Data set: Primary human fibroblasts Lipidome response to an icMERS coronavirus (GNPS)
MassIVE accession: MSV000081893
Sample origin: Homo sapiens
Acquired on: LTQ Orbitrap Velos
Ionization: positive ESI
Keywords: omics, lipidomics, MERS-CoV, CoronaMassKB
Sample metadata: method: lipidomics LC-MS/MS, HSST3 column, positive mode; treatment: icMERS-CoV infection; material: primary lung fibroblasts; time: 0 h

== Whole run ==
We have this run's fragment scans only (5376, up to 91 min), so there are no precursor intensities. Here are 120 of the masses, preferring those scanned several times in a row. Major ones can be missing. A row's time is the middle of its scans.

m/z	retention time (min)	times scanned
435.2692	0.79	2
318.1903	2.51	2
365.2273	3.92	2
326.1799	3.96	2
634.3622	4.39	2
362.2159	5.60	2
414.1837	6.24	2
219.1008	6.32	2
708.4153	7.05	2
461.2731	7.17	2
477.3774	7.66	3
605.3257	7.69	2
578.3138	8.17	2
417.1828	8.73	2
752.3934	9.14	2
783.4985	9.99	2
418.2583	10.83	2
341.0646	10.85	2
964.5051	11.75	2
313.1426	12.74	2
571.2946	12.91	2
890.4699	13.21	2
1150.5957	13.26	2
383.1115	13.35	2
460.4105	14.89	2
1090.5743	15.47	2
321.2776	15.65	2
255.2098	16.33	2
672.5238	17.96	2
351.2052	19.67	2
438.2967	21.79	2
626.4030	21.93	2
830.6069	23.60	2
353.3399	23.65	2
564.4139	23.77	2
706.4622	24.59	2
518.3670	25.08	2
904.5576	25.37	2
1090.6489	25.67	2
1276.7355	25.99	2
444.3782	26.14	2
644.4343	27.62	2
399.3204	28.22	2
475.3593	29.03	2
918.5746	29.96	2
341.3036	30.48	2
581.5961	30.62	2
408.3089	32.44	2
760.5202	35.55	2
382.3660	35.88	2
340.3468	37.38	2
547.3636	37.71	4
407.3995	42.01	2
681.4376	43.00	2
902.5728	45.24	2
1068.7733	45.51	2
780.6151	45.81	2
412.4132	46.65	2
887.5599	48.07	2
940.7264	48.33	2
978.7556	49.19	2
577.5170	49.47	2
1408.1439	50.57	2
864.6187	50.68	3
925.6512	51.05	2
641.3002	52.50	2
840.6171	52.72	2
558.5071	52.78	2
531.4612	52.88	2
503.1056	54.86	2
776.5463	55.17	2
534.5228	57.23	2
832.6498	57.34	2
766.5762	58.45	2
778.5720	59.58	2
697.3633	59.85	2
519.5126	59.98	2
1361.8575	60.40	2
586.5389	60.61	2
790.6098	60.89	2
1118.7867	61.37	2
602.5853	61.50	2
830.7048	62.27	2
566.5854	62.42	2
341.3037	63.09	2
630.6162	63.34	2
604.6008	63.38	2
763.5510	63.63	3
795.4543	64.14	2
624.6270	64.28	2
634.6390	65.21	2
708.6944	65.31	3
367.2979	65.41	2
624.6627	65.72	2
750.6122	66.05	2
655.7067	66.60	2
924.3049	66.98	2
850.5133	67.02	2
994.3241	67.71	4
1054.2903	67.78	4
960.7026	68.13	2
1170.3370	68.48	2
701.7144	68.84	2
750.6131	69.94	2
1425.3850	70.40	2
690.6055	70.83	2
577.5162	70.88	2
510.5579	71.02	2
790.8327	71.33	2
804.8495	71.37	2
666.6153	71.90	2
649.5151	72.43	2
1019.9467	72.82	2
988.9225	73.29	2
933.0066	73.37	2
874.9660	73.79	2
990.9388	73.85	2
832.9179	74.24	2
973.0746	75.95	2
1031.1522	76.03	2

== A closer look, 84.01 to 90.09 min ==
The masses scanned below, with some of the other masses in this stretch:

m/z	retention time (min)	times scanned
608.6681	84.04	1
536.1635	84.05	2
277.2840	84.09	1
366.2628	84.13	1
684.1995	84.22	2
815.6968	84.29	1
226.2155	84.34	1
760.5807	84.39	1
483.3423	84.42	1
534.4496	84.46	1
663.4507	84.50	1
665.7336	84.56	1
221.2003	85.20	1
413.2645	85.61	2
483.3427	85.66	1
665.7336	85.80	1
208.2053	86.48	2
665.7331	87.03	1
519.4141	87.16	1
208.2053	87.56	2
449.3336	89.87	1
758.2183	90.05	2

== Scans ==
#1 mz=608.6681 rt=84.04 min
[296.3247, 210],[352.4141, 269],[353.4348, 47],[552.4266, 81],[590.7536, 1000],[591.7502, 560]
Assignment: Tentative composition C41H86NO+. A better scan would help confirm this.

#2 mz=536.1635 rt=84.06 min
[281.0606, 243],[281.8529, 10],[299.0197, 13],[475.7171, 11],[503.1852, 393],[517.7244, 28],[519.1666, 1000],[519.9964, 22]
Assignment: Likely siloxane background ion. A better scan would help confirm this. Confidence 0.93.

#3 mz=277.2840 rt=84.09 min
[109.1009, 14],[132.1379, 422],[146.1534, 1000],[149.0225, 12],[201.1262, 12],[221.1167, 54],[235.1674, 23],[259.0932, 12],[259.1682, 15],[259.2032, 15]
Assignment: Low-mass fragments fit 146.1534 C8H20NO+, 132.1379 C7H18NO+. No confident formula. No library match.

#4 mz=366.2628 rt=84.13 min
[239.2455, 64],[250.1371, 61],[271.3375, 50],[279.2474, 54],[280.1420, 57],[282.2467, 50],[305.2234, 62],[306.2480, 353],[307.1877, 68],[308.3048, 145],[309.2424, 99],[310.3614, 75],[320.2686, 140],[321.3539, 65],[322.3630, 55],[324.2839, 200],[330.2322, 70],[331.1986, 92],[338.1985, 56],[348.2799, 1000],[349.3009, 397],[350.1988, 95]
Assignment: Tentative composition C21H36NO4+. Much of the strong signal is not assigned to this ion.

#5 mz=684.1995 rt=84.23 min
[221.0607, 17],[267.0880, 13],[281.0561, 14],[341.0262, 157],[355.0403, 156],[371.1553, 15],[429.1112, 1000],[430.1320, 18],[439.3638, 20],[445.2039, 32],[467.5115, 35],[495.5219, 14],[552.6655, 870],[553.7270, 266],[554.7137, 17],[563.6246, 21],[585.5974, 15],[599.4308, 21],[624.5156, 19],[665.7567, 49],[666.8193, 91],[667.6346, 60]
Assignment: Likely siloxane background ion. A better scan would help confirm this. Confidence 0.93.

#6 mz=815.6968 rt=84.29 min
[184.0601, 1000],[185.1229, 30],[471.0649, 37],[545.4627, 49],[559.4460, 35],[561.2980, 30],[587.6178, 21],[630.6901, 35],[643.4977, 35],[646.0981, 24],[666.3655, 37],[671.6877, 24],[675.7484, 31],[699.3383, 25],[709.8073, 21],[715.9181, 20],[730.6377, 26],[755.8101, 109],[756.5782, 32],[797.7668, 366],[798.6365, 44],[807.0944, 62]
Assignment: Tentative composition C47H96N2O6P+.

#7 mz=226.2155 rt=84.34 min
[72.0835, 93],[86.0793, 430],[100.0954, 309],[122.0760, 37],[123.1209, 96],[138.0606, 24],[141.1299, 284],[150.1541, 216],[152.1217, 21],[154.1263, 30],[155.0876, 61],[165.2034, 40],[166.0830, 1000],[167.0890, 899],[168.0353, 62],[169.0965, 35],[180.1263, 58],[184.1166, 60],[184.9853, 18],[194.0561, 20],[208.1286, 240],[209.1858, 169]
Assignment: Tentative composition C14H28NO+. Another ion of the same compound would help confirm this. Much of the strong signal is not assigned to this ion.

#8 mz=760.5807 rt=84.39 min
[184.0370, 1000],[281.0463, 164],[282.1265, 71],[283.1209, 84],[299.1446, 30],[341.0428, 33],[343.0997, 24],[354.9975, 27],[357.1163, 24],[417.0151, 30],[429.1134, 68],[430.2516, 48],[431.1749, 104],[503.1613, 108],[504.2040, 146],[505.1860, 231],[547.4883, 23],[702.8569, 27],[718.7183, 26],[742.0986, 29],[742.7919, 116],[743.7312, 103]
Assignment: Tentative composition C42H83NO8P+. Confidence 0.86. Likely class: Glycerophospholipids.
Peak formulas, by exact mass: 184.0370 C4H11NO5P+

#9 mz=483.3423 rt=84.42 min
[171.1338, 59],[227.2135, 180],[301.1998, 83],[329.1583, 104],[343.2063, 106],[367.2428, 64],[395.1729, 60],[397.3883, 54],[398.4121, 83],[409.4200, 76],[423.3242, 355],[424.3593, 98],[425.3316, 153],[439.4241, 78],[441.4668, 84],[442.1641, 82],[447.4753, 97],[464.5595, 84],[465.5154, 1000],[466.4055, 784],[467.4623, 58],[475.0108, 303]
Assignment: The ion is C29H48NaO4+. Another ion of the same compound would help confirm this.

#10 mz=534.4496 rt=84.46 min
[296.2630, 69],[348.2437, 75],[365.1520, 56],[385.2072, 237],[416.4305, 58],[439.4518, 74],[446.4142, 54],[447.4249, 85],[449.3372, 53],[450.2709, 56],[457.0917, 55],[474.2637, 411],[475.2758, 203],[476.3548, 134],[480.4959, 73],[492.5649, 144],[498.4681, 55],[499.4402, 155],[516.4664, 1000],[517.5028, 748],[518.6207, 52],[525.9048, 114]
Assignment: Tentative composition C33H60NO4+.

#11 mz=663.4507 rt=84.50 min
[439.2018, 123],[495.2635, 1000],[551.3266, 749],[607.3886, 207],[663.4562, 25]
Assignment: [M+H]+ of C42H63O4P; probably Tris(2,4-di-tert-butylphenyl)phosphate, CC(C)(C)c1ccc(OP(=O)(Oc2ccc(C(C)(C)C)cc2C(C)(C)C)Oc2ccc(C(C)(C)C)cc2C(C)(C)C)c(C(C)(C)C)c1 or a near isomer. Confidence 0.75. Likely class: Organic phosphoric acids and derivatives.
Peak formulas, by exact mass: 439.2018 C26H32O4P+; 495.2635 C30H40O4P+; 551.3266 C34H48O4P+; 607.3886 C38H56O4P+ loss of C4H8; 663.4562 precursor
Possible structures for C42H63O4P [M+H]+ (probability): 49% Tris(2,4-di-tert-butylphenyl)phosphate, CC(C)(C)c1ccc(OP(=O)(Oc2ccc(C(C)(C)C)cc2C(C)(C)C)Oc2ccc(C(C)(C)C)cc2C(C)(C)C)c(C(C)(C)C)c1; 4% tris(3,5-ditert-butylphenyl) phosphate, CC(C)(C)c1cc(OP(=O)(Oc2cc(C(C)(C)C)cc(C(C)(C)C)c2)Oc2cc(C(C)(C)C)cc(C(C)(C)C)c2)cc(C(C)(C)C)c1; 47% not listed

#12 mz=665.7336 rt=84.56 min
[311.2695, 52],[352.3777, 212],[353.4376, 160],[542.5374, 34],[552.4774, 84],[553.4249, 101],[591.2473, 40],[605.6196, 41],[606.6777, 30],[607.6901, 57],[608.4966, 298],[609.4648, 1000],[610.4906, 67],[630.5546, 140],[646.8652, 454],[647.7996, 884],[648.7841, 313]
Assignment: Likely inorganic or metal-containing ion. A better scan would help confirm this. Confidence 0.78.

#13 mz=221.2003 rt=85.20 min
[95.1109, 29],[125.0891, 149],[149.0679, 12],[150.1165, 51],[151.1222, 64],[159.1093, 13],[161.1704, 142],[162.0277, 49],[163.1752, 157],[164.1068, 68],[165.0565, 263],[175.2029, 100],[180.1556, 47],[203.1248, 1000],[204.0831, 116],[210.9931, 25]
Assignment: Low-mass fragments fit 151.1222 C9H15N2+. No confident formula. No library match.

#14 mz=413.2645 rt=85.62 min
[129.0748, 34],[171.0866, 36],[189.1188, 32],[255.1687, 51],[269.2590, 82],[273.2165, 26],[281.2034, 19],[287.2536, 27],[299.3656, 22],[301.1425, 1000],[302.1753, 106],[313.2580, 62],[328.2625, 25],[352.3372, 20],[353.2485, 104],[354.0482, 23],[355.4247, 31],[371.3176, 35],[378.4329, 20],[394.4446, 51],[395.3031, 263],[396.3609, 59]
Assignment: Tentative composition C24H38NaO4+.

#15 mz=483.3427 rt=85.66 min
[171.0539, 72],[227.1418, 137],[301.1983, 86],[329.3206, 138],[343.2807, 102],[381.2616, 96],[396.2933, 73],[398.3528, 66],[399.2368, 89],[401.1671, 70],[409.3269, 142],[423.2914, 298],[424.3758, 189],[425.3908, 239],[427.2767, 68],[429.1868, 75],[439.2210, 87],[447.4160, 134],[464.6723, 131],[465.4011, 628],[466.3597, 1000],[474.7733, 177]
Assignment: Tentative composition C29H48NaO4+. Another ion of the same compound would help confirm this.

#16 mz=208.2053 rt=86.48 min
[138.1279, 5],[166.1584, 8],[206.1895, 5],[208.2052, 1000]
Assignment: The ion is C14H26N+. Confidence 1.00.
Peak formulas, by exact mass: 138.1279 C9H16N+ loss of C5H10; 166.1584 C11H20N+ loss of C3H6; 208.2052 precursor
Possible structures for C14H25N [M+H]+ (probability): 10% Gephyrotoxin 207a, C=CCCCC1CCC(C)C2CCCN12; 8% C=CCC1CCC(CC)C2CCCCN12; 82% not listed

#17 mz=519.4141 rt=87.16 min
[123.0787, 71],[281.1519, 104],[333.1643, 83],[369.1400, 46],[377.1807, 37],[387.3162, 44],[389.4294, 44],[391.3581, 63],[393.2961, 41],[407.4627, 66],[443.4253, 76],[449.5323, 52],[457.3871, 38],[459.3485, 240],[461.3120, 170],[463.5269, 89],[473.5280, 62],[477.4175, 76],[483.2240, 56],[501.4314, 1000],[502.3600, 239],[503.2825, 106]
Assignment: Tentative composition C31H55N2O4+. Another ion of the same compound would help confirm this. Much of the strong signal is not assigned to this ion.

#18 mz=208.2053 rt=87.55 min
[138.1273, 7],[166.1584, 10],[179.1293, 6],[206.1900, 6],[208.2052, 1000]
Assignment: The ion is C14H26N+. Confidence 1.00.
Peak formulas, by exact mass: 138.1273 C9H16N+ loss of C5H10; 166.1584 C11H20N+ loss of C3H6; 208.2052 precursor
Possible structures for C14H25N [M+H]+ (probability): 10% Gephyrotoxin 207a, C=CCCCC1CCC(C)C2CCCN12; 8% C=CCC1CCC(CC)C2CCCCN12; 82% not listed

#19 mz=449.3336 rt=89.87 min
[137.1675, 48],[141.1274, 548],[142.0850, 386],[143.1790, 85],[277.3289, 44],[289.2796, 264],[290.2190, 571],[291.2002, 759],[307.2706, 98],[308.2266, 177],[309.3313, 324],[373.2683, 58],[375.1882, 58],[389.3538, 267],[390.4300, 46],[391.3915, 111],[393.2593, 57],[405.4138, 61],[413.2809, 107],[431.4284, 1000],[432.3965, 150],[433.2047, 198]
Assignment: Low-mass fragments fit 143.1790 C10H23+, 141.1274 C9H17O+. No confident formula. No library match.

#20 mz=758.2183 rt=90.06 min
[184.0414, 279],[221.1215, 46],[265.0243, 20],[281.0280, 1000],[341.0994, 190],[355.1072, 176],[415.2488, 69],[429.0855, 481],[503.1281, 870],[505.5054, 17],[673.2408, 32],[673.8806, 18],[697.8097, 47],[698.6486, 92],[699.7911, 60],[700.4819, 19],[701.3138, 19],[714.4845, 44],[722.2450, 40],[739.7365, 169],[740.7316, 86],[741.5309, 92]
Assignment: Likely siloxane background ion. A better scan would help confirm this. Confidence 0.93.

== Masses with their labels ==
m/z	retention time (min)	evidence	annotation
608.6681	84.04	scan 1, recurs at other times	tentatively C41H86NO+ (perhaps background, or a peak's tail)
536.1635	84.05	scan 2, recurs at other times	probably a siloxane background ion (perhaps background, or a peak's tail)
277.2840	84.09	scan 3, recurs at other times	no label (perhaps background, or a peak's tail)
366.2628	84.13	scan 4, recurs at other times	tentatively C21H36NO4+ (the spectrum may be mixed) (perhaps background, or a peak's tail)
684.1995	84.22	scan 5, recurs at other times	probably a siloxane background ion (perhaps background, or a peak's tail)
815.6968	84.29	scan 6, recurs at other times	tentatively C47H96N2O6P+ (perhaps background, or a peak's tail)
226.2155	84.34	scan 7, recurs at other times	tentatively C14H28NO+ (the spectrum may be mixed) (perhaps background, or a peak's tail)
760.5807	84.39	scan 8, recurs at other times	tentatively C42H83NO8P+ (perhaps background, or a peak's tail)
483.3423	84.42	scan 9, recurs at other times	probably C29H48NaO4+ (perhaps background, or a peak's tail)
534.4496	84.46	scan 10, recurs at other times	tentatively C33H60NO4+ (perhaps background, or a peak's tail)
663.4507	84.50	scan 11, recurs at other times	likely Tris(2,4-di-tert-butylphenyl)phosphate or an isomer, C42H63O4P [M+H]+, usually a lab contaminant (perhaps background, or a peak's tail)
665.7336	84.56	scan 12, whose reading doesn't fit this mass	no label
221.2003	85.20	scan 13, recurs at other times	no label (perhaps background, or a peak's tail)
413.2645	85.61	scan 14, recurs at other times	tentatively C24H38NaO4+ (perhaps background, or a peak's tail)
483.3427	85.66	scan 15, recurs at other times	tentatively C29H48NaO4+ (perhaps background, or a peak's tail)
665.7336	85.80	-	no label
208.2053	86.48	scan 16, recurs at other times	C14H26N+ (perhaps background, or a peak's tail)
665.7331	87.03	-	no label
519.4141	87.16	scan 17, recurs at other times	tentatively C31H55N2O4+ (the spectrum may be mixed) (perhaps background, or a peak's tail)
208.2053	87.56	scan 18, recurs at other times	C14H26N+ (perhaps background, or a peak's tail)
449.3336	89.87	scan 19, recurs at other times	no label (perhaps background, or a peak's tail)
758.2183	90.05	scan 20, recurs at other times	probably a siloxane background ion (perhaps background, or a peak's tail)